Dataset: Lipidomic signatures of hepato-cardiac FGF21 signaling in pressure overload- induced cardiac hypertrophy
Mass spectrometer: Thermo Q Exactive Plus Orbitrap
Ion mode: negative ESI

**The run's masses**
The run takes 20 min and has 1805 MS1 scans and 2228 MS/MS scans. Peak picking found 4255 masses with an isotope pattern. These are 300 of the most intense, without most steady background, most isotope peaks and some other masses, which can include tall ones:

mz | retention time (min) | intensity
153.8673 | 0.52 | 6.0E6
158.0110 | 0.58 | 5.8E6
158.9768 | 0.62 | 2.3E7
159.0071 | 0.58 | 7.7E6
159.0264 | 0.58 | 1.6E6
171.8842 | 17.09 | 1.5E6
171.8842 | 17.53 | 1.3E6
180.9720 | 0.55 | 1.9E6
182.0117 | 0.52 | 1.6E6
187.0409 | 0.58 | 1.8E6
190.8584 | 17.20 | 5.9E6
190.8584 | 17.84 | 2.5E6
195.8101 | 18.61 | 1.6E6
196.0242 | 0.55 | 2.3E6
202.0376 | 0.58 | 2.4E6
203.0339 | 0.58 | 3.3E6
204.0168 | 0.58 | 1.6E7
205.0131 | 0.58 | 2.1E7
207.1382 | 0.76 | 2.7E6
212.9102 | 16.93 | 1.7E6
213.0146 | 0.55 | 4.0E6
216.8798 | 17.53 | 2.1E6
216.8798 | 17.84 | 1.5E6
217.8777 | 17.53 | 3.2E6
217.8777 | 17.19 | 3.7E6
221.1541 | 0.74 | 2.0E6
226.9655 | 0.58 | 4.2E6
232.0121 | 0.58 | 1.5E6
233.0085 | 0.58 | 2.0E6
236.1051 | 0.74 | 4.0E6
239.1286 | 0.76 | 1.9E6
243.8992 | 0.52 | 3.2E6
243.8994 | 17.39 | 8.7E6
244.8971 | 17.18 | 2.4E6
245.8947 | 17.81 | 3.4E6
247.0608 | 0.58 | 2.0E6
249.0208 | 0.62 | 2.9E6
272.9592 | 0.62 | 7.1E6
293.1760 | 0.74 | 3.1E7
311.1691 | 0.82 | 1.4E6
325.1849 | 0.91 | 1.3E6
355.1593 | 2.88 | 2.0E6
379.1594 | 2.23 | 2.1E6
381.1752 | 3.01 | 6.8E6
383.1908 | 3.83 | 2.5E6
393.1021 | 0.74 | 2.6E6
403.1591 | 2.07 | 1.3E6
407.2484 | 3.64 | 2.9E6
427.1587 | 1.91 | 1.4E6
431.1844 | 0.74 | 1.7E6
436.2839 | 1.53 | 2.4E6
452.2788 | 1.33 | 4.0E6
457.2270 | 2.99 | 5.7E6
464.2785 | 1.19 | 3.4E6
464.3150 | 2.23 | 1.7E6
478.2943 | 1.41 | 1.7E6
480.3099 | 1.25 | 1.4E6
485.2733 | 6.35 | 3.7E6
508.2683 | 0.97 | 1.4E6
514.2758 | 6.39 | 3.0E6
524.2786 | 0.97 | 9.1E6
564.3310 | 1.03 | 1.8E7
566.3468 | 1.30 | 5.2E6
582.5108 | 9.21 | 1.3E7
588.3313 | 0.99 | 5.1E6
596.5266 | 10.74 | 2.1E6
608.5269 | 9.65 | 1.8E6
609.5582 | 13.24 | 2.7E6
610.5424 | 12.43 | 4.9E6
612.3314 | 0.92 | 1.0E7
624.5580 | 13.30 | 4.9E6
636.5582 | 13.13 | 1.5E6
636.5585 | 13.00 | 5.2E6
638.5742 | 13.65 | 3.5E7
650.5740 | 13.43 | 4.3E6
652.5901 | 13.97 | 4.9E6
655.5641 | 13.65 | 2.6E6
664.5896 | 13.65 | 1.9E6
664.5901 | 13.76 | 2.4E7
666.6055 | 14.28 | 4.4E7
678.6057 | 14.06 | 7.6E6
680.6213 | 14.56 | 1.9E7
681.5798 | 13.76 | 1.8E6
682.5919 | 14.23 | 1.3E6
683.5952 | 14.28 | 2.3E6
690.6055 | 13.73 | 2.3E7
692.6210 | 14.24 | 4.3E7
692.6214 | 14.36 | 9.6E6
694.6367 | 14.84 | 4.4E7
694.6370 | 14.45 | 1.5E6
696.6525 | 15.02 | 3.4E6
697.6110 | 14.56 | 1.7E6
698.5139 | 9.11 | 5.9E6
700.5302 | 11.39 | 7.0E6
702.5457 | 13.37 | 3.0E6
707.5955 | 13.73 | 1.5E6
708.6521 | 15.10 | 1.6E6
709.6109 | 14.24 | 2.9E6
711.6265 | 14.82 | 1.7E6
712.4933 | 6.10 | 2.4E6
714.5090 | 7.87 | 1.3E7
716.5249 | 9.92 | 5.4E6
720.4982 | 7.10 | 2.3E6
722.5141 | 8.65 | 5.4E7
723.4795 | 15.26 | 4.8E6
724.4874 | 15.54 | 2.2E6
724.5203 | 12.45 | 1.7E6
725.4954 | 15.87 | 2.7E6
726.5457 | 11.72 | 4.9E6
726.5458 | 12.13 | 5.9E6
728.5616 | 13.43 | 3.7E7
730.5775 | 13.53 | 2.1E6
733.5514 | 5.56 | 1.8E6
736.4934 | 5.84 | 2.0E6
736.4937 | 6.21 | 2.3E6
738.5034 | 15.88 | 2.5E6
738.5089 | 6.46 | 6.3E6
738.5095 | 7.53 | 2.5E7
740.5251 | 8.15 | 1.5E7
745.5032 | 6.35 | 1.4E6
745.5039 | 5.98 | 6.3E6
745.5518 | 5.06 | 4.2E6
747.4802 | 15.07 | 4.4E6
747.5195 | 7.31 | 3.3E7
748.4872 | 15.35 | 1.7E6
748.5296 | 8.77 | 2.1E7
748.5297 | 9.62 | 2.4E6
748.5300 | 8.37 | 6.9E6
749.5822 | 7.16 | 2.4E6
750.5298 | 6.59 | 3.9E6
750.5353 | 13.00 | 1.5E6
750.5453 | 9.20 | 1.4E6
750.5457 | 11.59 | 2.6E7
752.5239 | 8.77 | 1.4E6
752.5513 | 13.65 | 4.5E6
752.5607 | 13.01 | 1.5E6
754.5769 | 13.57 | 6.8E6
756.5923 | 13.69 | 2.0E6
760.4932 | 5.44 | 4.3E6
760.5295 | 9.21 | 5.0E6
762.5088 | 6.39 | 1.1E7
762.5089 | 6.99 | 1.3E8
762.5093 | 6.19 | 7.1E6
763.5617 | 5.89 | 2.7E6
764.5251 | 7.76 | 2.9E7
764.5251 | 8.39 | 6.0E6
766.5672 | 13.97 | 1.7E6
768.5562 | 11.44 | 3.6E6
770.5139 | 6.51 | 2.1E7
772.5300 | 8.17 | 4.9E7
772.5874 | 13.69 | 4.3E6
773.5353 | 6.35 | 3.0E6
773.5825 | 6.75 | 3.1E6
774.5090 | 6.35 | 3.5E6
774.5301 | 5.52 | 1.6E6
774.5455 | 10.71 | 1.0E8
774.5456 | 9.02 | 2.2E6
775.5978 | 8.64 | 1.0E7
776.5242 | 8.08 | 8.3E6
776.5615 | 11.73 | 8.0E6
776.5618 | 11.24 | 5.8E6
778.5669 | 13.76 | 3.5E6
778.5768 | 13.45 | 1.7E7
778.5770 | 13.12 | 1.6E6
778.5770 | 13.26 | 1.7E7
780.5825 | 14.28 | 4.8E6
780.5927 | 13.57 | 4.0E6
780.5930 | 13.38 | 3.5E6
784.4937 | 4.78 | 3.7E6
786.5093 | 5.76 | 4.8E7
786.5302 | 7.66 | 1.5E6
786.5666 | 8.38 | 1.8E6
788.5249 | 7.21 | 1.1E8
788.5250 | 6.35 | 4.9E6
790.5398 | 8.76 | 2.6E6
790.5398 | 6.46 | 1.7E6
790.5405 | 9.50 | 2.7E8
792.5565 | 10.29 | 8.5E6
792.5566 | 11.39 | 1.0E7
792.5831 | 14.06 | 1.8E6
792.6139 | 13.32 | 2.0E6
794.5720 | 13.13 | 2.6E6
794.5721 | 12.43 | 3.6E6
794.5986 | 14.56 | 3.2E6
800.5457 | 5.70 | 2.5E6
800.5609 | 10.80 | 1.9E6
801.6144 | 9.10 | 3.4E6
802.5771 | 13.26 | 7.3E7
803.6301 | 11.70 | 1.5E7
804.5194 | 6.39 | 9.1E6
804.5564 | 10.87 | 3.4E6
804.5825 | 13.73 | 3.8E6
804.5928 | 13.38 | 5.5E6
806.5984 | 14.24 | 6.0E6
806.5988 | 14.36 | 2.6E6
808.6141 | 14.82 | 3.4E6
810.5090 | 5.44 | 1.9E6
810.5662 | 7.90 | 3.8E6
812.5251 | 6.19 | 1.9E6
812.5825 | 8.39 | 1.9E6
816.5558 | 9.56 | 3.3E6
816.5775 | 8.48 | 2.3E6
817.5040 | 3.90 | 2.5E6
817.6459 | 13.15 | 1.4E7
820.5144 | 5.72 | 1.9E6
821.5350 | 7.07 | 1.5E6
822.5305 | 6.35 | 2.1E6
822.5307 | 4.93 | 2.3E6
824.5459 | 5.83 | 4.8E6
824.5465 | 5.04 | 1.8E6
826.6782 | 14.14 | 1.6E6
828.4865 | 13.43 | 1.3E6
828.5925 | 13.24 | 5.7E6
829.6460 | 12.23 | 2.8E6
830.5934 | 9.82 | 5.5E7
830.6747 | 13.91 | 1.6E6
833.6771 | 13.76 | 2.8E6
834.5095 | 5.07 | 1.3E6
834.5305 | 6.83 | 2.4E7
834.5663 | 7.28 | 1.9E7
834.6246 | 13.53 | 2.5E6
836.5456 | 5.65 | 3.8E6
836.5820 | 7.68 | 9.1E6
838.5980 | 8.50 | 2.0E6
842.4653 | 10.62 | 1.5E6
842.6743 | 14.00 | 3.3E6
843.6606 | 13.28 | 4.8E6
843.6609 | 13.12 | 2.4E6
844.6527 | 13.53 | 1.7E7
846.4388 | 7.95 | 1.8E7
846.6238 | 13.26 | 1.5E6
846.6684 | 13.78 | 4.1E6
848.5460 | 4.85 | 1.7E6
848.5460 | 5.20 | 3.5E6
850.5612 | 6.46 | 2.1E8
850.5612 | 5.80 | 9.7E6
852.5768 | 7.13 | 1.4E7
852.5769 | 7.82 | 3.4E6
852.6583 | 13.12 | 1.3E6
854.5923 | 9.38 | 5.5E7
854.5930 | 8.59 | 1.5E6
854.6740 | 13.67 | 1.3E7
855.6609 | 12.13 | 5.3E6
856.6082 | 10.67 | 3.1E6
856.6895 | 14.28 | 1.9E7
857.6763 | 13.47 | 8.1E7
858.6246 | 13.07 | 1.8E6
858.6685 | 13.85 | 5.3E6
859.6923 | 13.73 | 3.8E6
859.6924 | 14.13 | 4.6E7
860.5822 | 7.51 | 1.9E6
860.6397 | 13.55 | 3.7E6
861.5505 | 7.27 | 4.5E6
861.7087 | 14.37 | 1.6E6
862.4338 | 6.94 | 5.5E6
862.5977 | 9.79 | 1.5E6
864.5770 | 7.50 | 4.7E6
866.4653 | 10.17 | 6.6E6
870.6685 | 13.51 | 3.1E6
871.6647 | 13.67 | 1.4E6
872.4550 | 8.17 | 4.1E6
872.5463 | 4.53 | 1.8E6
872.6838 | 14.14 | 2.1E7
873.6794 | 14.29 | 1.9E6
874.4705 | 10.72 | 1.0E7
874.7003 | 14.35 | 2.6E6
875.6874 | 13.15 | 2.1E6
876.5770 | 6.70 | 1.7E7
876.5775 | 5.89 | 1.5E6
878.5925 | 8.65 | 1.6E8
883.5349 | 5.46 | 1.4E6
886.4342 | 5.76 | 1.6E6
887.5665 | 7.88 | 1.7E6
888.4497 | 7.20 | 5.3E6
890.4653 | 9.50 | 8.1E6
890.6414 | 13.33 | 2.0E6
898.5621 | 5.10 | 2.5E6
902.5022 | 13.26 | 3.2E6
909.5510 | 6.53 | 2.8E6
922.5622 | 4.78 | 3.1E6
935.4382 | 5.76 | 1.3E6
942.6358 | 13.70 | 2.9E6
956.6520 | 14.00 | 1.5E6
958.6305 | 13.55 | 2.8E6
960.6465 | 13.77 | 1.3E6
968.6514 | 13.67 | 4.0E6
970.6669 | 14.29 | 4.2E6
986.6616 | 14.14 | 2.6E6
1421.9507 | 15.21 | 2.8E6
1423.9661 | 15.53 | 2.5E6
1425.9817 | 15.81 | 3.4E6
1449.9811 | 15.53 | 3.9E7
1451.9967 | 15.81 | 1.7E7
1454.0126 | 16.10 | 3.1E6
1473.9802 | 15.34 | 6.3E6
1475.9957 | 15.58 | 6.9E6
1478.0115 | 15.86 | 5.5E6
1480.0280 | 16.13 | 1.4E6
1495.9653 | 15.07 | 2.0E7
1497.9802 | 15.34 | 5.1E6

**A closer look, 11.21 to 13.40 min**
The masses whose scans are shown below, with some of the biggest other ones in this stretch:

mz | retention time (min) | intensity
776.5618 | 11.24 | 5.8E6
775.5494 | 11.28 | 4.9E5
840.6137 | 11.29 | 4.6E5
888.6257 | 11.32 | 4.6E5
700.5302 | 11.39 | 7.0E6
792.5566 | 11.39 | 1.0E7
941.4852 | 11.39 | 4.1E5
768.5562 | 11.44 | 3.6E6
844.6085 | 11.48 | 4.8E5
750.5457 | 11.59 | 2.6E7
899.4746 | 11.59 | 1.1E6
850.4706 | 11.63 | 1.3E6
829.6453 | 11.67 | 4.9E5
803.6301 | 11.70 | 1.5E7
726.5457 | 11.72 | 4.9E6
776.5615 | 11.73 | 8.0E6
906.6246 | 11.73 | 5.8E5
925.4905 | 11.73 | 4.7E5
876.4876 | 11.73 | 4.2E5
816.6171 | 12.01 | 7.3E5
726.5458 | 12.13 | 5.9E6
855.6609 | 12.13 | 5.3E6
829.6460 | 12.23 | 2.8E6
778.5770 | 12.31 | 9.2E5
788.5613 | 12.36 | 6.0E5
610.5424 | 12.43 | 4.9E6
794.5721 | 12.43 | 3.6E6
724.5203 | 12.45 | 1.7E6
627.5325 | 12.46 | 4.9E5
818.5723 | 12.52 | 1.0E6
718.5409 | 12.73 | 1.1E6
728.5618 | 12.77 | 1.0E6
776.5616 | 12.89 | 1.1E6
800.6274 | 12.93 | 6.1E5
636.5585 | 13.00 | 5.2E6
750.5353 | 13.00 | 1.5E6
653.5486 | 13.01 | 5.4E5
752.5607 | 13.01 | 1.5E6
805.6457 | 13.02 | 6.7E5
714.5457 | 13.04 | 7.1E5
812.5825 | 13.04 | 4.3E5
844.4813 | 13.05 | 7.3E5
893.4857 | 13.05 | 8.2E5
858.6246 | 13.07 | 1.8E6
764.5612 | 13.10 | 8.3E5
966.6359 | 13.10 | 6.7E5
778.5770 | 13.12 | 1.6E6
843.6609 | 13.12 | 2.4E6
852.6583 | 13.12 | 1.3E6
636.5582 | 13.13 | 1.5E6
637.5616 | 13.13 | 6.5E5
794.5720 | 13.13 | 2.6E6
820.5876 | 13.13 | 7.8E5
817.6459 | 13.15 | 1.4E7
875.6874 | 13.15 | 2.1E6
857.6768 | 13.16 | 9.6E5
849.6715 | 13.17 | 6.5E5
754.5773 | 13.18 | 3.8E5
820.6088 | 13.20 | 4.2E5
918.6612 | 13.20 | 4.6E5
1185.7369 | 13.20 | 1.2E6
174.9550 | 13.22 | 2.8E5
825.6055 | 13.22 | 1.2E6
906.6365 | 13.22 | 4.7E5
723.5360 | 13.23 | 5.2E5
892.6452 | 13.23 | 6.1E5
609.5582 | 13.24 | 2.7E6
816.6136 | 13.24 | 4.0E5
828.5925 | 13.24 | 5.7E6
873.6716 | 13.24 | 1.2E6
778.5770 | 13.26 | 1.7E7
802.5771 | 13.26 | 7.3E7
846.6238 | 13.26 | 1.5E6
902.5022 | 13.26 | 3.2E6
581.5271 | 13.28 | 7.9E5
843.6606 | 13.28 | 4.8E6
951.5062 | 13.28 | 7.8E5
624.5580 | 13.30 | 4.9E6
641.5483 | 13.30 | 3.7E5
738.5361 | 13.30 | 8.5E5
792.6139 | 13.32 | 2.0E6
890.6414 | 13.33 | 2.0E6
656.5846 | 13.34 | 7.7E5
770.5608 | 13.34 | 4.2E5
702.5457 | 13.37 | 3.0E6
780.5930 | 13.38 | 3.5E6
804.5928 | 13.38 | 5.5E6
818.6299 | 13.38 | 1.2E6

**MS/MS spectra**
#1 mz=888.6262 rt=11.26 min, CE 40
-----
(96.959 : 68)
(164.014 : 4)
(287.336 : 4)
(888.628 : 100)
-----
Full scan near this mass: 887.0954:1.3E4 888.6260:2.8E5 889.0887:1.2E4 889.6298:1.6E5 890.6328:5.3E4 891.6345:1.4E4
Tentative composition C48H90NO11S-.

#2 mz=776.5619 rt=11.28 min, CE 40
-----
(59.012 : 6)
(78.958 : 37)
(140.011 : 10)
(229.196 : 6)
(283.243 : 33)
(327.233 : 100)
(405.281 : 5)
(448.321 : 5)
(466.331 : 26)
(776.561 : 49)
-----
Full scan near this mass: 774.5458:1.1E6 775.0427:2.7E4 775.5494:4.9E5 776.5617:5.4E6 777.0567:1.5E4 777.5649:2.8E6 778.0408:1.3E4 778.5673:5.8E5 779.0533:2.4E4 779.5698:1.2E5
Ion C45H79NO7P-, likely [M-H]- of C45H80NO7P; structure open. Class: Glycerophospholipids.
Fragment ions: 229.196 C17H25- | 283.243 C21H31- | 327.233 C22H31O2- | 405.281 C28H37O2- | 448.321 C23H47NO5P- | 466.331 C23H49NO6P- | 776.561 C45H79NO7P- precursor

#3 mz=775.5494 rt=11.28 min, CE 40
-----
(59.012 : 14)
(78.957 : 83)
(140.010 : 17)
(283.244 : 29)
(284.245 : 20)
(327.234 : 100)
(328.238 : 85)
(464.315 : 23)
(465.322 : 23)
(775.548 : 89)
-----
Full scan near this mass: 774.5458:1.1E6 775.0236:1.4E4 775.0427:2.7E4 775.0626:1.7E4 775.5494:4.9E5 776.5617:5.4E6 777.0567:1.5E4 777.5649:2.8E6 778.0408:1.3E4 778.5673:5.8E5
Ion formula C45H77NO7P-; adduct and structure open. What was isolated is the M+1 isotope of that ion.

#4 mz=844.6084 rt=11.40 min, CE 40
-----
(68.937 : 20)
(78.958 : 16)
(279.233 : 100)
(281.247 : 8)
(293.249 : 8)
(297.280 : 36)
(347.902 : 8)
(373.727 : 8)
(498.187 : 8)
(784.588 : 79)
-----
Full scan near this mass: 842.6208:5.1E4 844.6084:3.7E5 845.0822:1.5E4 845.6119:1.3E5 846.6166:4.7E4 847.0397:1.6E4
Level 3: PC 18:2_19:0 | C45H86NO8P | [M+HCOO]-. Chain lengths come from the fragments; sn-positions and double-bond positions are open.
Fragment ions: 279.233 C18H31O2- | 293.249 C19H33O2- | 297.280 C19H37O2-

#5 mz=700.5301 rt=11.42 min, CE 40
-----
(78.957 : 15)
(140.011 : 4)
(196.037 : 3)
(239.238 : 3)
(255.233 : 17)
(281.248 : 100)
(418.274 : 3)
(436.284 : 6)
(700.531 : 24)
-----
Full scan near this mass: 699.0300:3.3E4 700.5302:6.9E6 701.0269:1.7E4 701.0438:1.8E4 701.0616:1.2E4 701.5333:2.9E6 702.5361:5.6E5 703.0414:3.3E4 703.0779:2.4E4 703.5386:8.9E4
Ion C39H75NO7P-, likely [M-H]- of C39H76NO7P; structure open. Class: Glycerophospholipids.
Fragment ions: 255.233 C16H31O2- | 281.248 C18H33O2- | 436.284 C21H43NO6P- | 700.531 C39H75NO7P- precursor

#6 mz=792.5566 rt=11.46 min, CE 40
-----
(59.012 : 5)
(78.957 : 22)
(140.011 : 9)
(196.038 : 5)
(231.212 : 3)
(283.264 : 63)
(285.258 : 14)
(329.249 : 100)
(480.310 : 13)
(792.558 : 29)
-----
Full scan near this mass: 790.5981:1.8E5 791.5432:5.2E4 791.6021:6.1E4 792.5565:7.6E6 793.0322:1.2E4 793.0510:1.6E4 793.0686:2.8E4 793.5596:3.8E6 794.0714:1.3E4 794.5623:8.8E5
Lipid: PE 18:0_22:5 (C45H80NO8P, [M-H]-).
Fragment ions: 140.011 C2H7NO4P- | 196.038 C5H11NO5P- | 283.264 C18H35O2- | 285.258 C21H33- | 329.249 C22H33O2- | 480.310 C23H47NO7P- | 792.558 C45H79NO8P- precursor

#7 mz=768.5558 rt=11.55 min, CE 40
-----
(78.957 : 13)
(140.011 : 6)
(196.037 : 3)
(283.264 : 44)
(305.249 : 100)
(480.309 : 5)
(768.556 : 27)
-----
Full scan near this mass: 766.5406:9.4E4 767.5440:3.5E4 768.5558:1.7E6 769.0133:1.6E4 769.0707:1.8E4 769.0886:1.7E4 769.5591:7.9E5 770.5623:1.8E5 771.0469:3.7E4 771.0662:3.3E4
The fragments point to phosphatidylethanolamine: PE 18:0_20:3, C43H80NO8P, [M-H]-.
Fragment ions: 283.264 C18H35O2- | 305.249 C20H33O2- | 480.309 C23H47NO7P- | 768.556 C43H79NO8P- precursor

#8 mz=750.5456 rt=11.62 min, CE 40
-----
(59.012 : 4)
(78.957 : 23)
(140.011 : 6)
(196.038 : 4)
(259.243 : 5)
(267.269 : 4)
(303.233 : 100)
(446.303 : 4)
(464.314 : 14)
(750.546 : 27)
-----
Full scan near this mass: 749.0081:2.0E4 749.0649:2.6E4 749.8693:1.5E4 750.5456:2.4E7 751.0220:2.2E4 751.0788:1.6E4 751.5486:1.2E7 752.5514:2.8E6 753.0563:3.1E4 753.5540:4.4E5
Ion C43H77NO7P-, likely [M-H]- of C43H78NO7P; structure open. Class: Glycerophospholipids.
Fragment ions: 140.011 C2H7NO4P- | 196.038 C5H11NO5P- | 259.243 C19H31- | 303.233 C20H31O2- | 464.314 C23H47NO6P- | 750.546 C43H77NO7P- precursor

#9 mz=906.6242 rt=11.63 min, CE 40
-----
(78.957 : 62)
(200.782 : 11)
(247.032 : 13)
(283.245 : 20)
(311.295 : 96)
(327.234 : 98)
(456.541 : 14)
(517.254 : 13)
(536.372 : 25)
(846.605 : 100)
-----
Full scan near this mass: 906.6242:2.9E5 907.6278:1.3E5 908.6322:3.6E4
[M+HCOO]- of PC 20:0_22:6, C50H88NO8P (rule-based lipid annotation). Double-bond positions are not determined.
Fragment ions: 311.295 C20H39O2-

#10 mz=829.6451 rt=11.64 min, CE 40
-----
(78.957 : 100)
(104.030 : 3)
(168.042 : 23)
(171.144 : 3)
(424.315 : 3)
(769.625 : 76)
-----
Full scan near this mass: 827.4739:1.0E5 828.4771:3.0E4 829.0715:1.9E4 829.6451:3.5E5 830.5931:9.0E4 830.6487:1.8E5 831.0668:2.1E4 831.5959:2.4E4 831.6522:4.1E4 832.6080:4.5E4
Level 3: SM 40:2;O2 | C45H89N2O6P | [M+HCOO]-. Only the total of carbons and double bonds is known.
Fragment ions: 168.042 C4H11NO4P- | 769.625 C44H86N2O6P-

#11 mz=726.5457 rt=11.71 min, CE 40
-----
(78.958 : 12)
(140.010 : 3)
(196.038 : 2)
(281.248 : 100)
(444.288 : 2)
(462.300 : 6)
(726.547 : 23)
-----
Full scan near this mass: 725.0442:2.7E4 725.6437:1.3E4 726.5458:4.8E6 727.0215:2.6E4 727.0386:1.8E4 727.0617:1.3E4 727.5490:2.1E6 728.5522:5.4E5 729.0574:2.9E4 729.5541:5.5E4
Lipid PE O-36:3 (C41H78NO7P, [M-H]-); chains and positions are not fixed.
Fragment ions: 281.248 C18H33O2- | 462.300 C23H45NO6P- | 726.547 C41H77NO7P- precursor

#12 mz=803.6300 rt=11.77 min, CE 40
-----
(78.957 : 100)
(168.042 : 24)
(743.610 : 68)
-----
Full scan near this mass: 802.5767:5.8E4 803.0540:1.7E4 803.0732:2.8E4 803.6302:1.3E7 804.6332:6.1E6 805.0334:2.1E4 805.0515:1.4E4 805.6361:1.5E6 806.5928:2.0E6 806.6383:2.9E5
[M+HCOO]- of SM 38:1;O2, C43H87N2O6P (rule-based lipid annotation). Only the total of carbons and double bonds is known.
Fragment ions: 168.042 C4H11NO4P-

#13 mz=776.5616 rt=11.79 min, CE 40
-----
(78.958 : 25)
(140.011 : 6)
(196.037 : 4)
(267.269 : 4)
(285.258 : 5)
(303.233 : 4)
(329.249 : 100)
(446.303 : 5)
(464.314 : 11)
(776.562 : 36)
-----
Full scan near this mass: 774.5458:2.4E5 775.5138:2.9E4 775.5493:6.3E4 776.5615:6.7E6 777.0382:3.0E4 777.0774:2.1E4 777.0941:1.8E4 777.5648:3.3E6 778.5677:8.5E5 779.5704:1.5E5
Ion C45H79NO7P-, likely [M-H]- of C45H80NO7P; structure open. Class: Glycerophospholipids.
Fragment ions: 140.011 C2H7NO4P- | 285.258 C21H33- | 329.249 C22H33O2- | 446.303 C23H45NO5P- | 464.314 C23H47NO6P- | 776.562 C45H79NO7P- precursor

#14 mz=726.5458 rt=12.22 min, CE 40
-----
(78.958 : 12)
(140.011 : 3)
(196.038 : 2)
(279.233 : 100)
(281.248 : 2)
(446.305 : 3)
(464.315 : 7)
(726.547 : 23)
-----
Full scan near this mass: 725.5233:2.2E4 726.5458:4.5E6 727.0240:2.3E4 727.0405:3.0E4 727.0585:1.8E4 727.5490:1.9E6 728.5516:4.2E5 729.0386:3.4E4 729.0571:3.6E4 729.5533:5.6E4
Ion C41H77NO7P-, likely [M-H]- of C41H78NO7P; structure open. Class: Glycerophospholipids.
Fragment ions: 279.233 C18H31O2- | 464.315 C23H47NO6P- | 726.547 C41H77NO7P- precursor

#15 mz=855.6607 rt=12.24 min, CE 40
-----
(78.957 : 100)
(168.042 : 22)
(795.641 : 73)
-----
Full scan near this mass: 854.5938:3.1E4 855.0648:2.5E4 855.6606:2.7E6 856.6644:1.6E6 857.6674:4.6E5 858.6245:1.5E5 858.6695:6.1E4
[M+HCOO]- of SM 42:3;O2, C47H91N2O6P (rule-based lipid annotation). Sum composition; the individual chains are not resolved.
Fragment ions: 168.042 C4H11NO4P-

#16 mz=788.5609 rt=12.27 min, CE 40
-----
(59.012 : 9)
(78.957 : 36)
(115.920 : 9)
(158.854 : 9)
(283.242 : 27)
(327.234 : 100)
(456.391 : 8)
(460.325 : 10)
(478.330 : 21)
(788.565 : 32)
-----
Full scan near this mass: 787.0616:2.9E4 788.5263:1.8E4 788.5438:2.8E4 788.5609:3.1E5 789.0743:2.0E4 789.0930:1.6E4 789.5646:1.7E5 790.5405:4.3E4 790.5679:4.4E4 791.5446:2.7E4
Ion C46H79NO7P-, likely [M-H]- of C46H80NO7P; structure open. Class: Glycerophospholipids.
Fragment ions: 283.242 C21H31- | 478.330 C24H49NO6P- | 788.565 C46H79NO7P- precursor

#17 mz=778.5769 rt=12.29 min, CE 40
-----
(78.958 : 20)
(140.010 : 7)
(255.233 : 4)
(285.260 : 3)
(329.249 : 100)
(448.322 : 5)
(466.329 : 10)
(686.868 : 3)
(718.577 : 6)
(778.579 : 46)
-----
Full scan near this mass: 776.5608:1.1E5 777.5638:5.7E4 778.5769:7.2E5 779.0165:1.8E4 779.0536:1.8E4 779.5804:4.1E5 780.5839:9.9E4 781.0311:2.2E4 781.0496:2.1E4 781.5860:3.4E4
Ion C45H81NO7P-, likely [M-H]- of C45H82NO7P; structure open. Class: Glycerophospholipids.
Fragment ions: 329.249 C22H33O2- | 466.329 C23H49NO6P- | 778.579 C45H81NO7P- precursor

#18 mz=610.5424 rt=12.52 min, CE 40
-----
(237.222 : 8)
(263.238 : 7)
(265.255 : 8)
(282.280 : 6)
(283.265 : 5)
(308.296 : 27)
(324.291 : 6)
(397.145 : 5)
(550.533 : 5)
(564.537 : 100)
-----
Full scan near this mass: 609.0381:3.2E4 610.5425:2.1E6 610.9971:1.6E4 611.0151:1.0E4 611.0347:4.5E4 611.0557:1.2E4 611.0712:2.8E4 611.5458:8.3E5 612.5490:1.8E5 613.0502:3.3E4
Ion formula C37H72NO5-; adduct and structure open. Class: Sphingolipids.
Fragment ions: 237.222 C16H29O- | 263.238 C18H31O- | 282.280 C18H36NO- | 308.296 C20H38NO- | 324.291 C20H38NO2- | 564.537 C36H70NO3-

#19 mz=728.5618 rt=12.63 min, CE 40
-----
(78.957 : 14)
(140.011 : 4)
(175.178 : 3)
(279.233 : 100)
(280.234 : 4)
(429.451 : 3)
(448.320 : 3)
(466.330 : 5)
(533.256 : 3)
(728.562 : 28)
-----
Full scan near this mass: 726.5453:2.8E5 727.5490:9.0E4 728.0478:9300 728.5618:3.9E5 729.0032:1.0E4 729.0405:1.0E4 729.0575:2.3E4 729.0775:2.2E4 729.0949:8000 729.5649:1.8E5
Ion C41H79NO7P-, likely [M-H]- of C41H80NO7P; structure open. Class: Glycerophospholipids.
Fragment ions: 279.233 C18H31O2- | 466.330 C23H49NO6P- | 728.562 C41H79NO7P- precursor

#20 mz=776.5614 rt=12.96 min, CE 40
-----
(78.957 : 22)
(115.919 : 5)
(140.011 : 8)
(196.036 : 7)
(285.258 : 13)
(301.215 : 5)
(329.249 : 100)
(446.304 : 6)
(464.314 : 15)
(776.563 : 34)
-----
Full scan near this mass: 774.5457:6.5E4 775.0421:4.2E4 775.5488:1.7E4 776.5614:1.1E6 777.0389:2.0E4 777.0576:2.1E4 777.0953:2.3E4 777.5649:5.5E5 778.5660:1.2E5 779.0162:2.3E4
Tentative composition C45H79NO7P-. The call may need more than this one scan.
Fragment ions: 285.258 C21H33- | 329.249 C22H33O2- | 446.304 C23H45NO5P- | 464.314 C23H47NO6P- | 776.563 C45H79NO7P- precursor

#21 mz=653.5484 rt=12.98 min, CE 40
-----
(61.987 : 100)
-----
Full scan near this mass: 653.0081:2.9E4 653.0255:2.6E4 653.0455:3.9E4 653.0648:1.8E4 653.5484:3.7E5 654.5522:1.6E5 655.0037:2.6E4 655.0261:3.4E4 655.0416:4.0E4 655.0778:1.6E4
Likely inorganic or metal-containing ion.

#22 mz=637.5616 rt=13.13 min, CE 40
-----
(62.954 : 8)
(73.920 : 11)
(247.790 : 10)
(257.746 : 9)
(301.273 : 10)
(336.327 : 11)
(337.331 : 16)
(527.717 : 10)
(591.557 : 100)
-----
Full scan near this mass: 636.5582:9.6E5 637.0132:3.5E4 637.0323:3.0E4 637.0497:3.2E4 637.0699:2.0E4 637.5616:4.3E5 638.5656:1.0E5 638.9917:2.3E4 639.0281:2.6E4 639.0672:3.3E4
Likely inorganic or metal-containing ion.

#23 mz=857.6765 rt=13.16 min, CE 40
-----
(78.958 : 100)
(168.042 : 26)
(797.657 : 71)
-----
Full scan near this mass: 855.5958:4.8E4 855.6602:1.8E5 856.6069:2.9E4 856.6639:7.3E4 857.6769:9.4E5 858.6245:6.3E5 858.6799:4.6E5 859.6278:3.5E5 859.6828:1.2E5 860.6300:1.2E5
sphingomyelin; SM 42:2;O2; C47H93N2O6P; [M+HCOO]-.
Fragment ions: 168.042 C4H11NO4P-

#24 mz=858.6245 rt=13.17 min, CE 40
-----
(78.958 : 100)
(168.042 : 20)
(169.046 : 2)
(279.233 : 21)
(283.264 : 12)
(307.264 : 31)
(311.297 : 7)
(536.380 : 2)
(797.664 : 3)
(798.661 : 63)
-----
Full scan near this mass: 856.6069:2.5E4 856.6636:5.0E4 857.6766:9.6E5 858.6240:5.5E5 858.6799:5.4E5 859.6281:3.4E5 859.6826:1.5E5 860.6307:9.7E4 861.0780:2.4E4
Ion formula C47H89NO10P-; adduct and structure open. This scan alone may not settle the call. Much of the strong signal is not assigned to this ion.

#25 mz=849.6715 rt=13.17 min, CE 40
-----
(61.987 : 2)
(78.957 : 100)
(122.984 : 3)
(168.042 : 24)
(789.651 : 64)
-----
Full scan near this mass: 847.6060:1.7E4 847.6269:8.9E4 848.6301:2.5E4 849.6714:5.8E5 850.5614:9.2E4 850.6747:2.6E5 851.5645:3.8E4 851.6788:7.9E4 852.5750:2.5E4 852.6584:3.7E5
Ion formula C46H94N2O9P-; adduct and structure open. Much of the strong signal is not assigned to this ion.

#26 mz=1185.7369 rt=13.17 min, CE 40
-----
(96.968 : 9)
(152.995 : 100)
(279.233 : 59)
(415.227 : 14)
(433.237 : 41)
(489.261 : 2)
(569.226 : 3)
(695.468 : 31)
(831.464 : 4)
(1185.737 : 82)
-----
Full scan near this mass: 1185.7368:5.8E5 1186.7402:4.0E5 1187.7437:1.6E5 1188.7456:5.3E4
Ion C63H111O16P2-, likely [M-H]- of C63H112O16P2; structure open. Class: Glycerophospholipids.
Fragment ions: 152.995 C3H6O5P- | 279.233 C18H31O2- | 415.227 C28H31O3- | 1185.737 C63H111O16P2- precursor
Candidates for C63H112O16P2 [M-H]-, with the chance of each: CCCCCC=CCC=CCCCCCCCC(=O)OCC(O)COP(=O)(O)OCC(O)COP(=O)(O)OCC(COC(=O)CCCCCCCC=CCC=CCCCCC)OC(=O)CCCCCCCC=CCC=CCCCCC, p=43% | 1,2,2'-trilinoleoyl-,1'-monolysocardiolipin, CCCCCC=CCC=CCCCCCCCC(=O)OCC(COP(=O)(O)OCC(O)COP(=O)(O)OCC(CO)OC(=O)CCCCCCCC=CCC=CCCCCC)OC(=O)CCCCCCCC=CCC=CCCCCC, p=15% | none of these, p=42%

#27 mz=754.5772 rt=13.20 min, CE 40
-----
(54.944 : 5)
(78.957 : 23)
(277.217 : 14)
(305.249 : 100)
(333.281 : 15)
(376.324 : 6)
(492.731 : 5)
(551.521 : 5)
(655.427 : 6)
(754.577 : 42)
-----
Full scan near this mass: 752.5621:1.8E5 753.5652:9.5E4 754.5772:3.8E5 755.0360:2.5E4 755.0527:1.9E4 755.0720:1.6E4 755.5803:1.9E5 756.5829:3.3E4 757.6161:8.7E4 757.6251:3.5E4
Ion C43H81NO7P-, likely [M-H]- of C43H82NO7P; structure open. Class: Glycerophospholipids.
Fragment ions: 277.217 C18H29O2- | 305.249 C20H33O2- | 551.521 C39H67O- | 754.577 C43H81NO7P- precursor

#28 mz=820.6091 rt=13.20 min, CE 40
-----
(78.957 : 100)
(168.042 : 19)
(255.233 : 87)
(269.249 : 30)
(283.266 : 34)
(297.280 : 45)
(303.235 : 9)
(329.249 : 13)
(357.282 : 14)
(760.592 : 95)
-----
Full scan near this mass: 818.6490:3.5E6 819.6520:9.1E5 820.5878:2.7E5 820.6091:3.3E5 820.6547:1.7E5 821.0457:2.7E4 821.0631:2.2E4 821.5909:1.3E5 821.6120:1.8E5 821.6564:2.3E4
Ion formula C44H87NO10P-; adduct and structure open. The spectrum may be mixed.

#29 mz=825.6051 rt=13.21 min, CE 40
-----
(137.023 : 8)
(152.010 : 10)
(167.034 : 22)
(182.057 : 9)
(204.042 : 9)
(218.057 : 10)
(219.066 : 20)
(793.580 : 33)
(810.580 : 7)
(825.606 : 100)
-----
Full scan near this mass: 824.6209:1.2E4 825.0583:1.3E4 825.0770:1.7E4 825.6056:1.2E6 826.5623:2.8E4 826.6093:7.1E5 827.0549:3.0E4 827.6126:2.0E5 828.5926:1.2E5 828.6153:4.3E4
Tentative composition C54H81O6-. Class: Prenol lipids.
Fragment ions: 167.034 C8H7O4- | 182.057 C9H10O4-• | 204.042 C11H8O4-• | 219.066 C12H11O4- | 810.580 C53H78O6-• | 825.606 C54H81O6- precursor

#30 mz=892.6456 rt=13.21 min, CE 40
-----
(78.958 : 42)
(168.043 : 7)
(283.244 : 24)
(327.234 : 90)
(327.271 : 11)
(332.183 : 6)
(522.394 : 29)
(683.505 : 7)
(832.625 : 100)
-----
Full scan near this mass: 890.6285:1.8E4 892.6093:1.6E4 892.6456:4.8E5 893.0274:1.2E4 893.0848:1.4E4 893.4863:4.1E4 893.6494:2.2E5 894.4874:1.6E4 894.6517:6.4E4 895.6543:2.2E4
Ion formula C51H91NO9P-; adduct and structure open.

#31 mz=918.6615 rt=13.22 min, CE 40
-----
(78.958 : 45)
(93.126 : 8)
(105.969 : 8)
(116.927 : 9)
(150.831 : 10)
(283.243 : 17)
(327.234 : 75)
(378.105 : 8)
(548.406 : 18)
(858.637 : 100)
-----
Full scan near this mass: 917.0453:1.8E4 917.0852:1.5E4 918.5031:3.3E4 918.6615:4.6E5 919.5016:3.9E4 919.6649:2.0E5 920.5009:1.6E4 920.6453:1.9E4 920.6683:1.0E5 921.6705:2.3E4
Tentatively the lipid PC O-44:7 (C52H92NO7P, [M+HCOO]-).
Fragment ions: 283.243 C21H31- | 548.406 C29H59NO6P- | 858.637 C51H89NO7P-

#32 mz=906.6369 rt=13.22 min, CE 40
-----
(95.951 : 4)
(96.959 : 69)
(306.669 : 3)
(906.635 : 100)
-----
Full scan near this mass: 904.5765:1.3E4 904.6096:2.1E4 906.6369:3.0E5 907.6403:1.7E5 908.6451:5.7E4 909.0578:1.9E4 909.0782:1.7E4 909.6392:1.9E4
Tentative composition C48H92NO12S-.

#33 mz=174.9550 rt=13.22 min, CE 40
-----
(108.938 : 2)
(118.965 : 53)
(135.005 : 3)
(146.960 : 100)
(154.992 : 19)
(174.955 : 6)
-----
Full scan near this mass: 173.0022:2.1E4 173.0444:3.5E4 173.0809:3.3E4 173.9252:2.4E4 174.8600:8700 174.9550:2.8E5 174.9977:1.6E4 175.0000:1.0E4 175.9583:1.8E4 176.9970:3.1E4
Likely inorganic or metal-containing ion. This scan alone may not settle the call.

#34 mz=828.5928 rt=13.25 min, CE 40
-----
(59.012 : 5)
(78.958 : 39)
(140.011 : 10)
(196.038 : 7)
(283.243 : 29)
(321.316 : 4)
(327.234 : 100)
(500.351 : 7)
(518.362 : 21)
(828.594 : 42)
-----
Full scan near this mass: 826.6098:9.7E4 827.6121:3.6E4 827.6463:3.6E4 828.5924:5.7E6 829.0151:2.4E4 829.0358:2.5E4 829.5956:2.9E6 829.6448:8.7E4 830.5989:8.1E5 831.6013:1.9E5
Ion C49H83NO7P-, likely [M-H]- of C49H84NO7P; structure open. Class: Glycerophospholipids.
Fragment ions: 140.011 C2H7NO4P- | 196.038 C5H11NO5P- | 283.243 C21H31- | 321.316 C22H41O- | 327.234 C22H31O2- | 500.351 C27H51NO5P- | 828.594 C49H83NO7P- precursor

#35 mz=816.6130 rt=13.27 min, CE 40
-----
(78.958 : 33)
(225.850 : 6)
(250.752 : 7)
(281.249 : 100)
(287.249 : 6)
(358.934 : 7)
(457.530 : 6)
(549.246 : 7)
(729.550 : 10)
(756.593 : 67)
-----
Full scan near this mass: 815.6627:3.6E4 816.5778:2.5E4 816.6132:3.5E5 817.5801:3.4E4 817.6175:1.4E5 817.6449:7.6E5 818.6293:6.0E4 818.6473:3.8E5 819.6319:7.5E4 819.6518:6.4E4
Tentatively the lipid PE O-38:2 (C43H84NO7P, [M+CH3COO]-). This ion alone may not settle the call.
Fragment ions: 281.249 C18H33O2- | 756.593 C43H83NO7P-

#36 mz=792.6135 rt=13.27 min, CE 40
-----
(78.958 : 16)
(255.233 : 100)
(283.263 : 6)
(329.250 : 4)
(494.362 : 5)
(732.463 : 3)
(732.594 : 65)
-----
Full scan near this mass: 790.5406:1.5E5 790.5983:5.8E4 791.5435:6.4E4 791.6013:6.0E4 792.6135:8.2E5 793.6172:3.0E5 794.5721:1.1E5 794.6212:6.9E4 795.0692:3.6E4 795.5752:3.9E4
Tentatively the lipid PC O-34:0 (C42H86NO7P, [M+HCOO]-).
Fragment ions: 255.233 C16H31O2- | 494.362 C25H53NO6P-

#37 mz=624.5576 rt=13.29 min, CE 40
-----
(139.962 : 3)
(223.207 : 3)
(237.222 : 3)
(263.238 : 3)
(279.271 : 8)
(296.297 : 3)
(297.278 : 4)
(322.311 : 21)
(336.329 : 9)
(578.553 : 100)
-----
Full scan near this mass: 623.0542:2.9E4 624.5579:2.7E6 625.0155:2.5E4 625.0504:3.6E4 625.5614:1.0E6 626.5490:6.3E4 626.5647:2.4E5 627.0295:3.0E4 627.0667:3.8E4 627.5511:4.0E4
Ion formula C38H74NO5-; adduct and structure open. Class: Sphingolipids.
Fragment ions: 322.311 C21H40NO- | 578.553 C37H72NO3-

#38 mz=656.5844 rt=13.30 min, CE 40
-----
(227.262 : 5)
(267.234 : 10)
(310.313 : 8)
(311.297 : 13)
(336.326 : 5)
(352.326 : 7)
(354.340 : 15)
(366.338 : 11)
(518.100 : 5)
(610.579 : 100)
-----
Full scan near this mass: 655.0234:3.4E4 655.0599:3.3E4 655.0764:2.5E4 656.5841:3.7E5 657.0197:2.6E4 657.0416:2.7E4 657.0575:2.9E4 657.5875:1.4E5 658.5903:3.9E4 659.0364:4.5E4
Ion formula C39H78NO6-; adduct and structure open. Class: Sphingolipids.
Fragment ions: 366.338 C23H44NO2- | 610.579 C38H76NO4-

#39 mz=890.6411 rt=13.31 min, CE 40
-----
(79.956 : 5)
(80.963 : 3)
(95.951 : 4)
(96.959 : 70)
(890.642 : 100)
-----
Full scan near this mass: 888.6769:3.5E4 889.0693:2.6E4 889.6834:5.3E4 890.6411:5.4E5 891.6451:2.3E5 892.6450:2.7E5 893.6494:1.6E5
Tentative composition C48H92NO11S-.

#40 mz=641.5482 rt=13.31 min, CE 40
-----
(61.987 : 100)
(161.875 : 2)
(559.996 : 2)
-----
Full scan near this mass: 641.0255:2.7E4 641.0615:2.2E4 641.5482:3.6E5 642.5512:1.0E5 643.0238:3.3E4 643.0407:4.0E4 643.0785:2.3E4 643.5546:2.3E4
Likely inorganic or metal-containing ion.

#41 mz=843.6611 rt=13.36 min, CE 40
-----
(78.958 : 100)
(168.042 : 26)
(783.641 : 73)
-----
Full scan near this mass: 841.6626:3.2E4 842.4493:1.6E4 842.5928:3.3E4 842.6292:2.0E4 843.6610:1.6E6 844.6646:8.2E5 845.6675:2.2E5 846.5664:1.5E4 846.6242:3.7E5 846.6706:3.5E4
Lipid: SM 41:2;O2 (C46H91N2O6P, [M+HCOO]-).
Fragment ions: 168.042 C4H11NO4P-

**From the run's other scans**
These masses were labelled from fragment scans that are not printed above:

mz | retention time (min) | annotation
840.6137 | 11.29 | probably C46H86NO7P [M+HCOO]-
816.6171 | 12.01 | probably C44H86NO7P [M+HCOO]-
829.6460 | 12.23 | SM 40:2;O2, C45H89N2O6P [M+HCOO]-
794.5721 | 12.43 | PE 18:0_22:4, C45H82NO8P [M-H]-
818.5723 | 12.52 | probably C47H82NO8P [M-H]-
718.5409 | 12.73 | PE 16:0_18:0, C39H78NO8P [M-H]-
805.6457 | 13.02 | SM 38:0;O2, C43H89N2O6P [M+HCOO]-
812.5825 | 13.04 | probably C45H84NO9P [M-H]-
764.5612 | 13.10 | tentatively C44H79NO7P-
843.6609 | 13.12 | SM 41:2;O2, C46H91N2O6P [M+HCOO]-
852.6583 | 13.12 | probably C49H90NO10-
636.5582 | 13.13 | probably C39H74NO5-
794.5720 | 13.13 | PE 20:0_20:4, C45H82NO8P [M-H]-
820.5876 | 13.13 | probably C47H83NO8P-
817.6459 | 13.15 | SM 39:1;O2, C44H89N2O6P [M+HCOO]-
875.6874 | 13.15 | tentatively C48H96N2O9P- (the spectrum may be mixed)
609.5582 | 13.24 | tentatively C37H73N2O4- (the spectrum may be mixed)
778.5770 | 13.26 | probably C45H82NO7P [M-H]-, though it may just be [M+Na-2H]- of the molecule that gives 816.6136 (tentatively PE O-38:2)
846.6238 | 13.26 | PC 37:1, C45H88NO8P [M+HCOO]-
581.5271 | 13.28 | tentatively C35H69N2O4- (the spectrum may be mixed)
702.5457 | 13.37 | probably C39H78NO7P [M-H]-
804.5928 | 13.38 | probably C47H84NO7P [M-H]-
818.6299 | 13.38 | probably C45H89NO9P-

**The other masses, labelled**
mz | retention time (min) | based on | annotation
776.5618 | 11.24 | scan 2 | probably C45H80NO7P [M-H]-
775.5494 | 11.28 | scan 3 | perhaps an isotope peak of C45H77NO7P-
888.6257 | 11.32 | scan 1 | tentatively C48H90NO11S-
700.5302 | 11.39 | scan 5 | probably C39H76NO7P [M-H]-
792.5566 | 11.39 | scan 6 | PE 18:0_22:5, C45H80NO8P [M-H]-
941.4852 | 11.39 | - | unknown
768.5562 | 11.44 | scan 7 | PE 18:0_20:3, C43H80NO8P [M-H]-
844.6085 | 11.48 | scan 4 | PC 18:2_19:0, C45H86NO8P [M+HCOO]-
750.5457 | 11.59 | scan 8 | probably C43H78NO7P [M-H]-
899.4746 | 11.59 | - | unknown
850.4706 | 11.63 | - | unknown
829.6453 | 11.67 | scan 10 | SM 40:2;O2, C45H89N2O6P [M+HCOO]-
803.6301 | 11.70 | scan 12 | SM 38:1;O2, C43H87N2O6P [M+HCOO]-
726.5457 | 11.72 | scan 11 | PE O-36:3, C41H78NO7P [M-H]-
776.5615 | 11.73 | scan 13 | probably C45H80NO7P [M-H]-
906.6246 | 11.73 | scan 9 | PC 20:0_22:6, C50H88NO8P [M+HCOO]-
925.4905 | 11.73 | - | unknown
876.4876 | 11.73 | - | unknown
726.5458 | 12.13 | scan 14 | probably C41H78NO7P [M-H]-
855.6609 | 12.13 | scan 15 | SM 42:3;O2, C47H91N2O6P [M+HCOO]-
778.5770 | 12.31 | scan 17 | probably C45H82NO7P [M-H]-
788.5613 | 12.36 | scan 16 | probably C46H80NO7P [M-H]-
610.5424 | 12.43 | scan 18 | C37H72NO5-
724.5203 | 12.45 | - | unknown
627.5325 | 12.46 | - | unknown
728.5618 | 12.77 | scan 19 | probably C41H80NO7P [M-H]-
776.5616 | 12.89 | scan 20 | tentatively C45H79NO7P-
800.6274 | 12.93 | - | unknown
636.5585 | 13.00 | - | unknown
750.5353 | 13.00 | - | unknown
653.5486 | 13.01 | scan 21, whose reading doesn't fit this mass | unknown
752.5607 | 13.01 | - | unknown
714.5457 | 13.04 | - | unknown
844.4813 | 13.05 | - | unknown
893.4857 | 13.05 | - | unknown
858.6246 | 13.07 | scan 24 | probably C47H89NO10P- (the spectrum may be mixed)
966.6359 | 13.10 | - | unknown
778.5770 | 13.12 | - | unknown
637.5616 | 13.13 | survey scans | probably an isotope peak of 636.5582
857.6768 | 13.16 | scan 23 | SM 42:2;O2, C47H93N2O6P [M+HCOO]-
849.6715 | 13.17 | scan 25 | probably C46H94N2O9P- (the spectrum may be mixed)
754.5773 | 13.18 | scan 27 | probably C43H82NO7P [M-H]-
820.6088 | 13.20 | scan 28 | probably C44H87NO10P- (the spectrum may be mixed)
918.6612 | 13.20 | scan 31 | tentatively PC O-44:7, C52H92NO7P [M+HCOO]-
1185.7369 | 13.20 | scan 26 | probably C63H112O16P2 [M-H]-
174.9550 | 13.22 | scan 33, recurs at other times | probably an inorganic or metal-containing ion (perhaps background, or a peak's tail)
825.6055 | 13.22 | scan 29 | tentatively C54H81O6-
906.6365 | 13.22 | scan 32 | tentatively C48H92NO12S-
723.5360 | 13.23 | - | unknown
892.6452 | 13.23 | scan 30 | probably C51H91NO9P-
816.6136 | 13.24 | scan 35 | tentatively PE O-38:2, C43H84NO7P [M+CH3COO]-
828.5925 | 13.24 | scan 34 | probably C49H84NO7P [M-H]-
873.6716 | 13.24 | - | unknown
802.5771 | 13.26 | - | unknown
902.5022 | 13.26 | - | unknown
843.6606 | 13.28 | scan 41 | SM 41:2;O2, C46H91N2O6P [M+HCOO]-
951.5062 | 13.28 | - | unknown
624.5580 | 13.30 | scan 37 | C38H74NO5-
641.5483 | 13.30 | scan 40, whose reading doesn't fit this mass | unknown
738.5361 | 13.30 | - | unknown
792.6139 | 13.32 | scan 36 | tentatively PC O-34:0, C42H86NO7P [M+HCOO]-
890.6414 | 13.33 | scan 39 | tentatively C48H92NO11S-
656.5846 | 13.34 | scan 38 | C39H78NO6-
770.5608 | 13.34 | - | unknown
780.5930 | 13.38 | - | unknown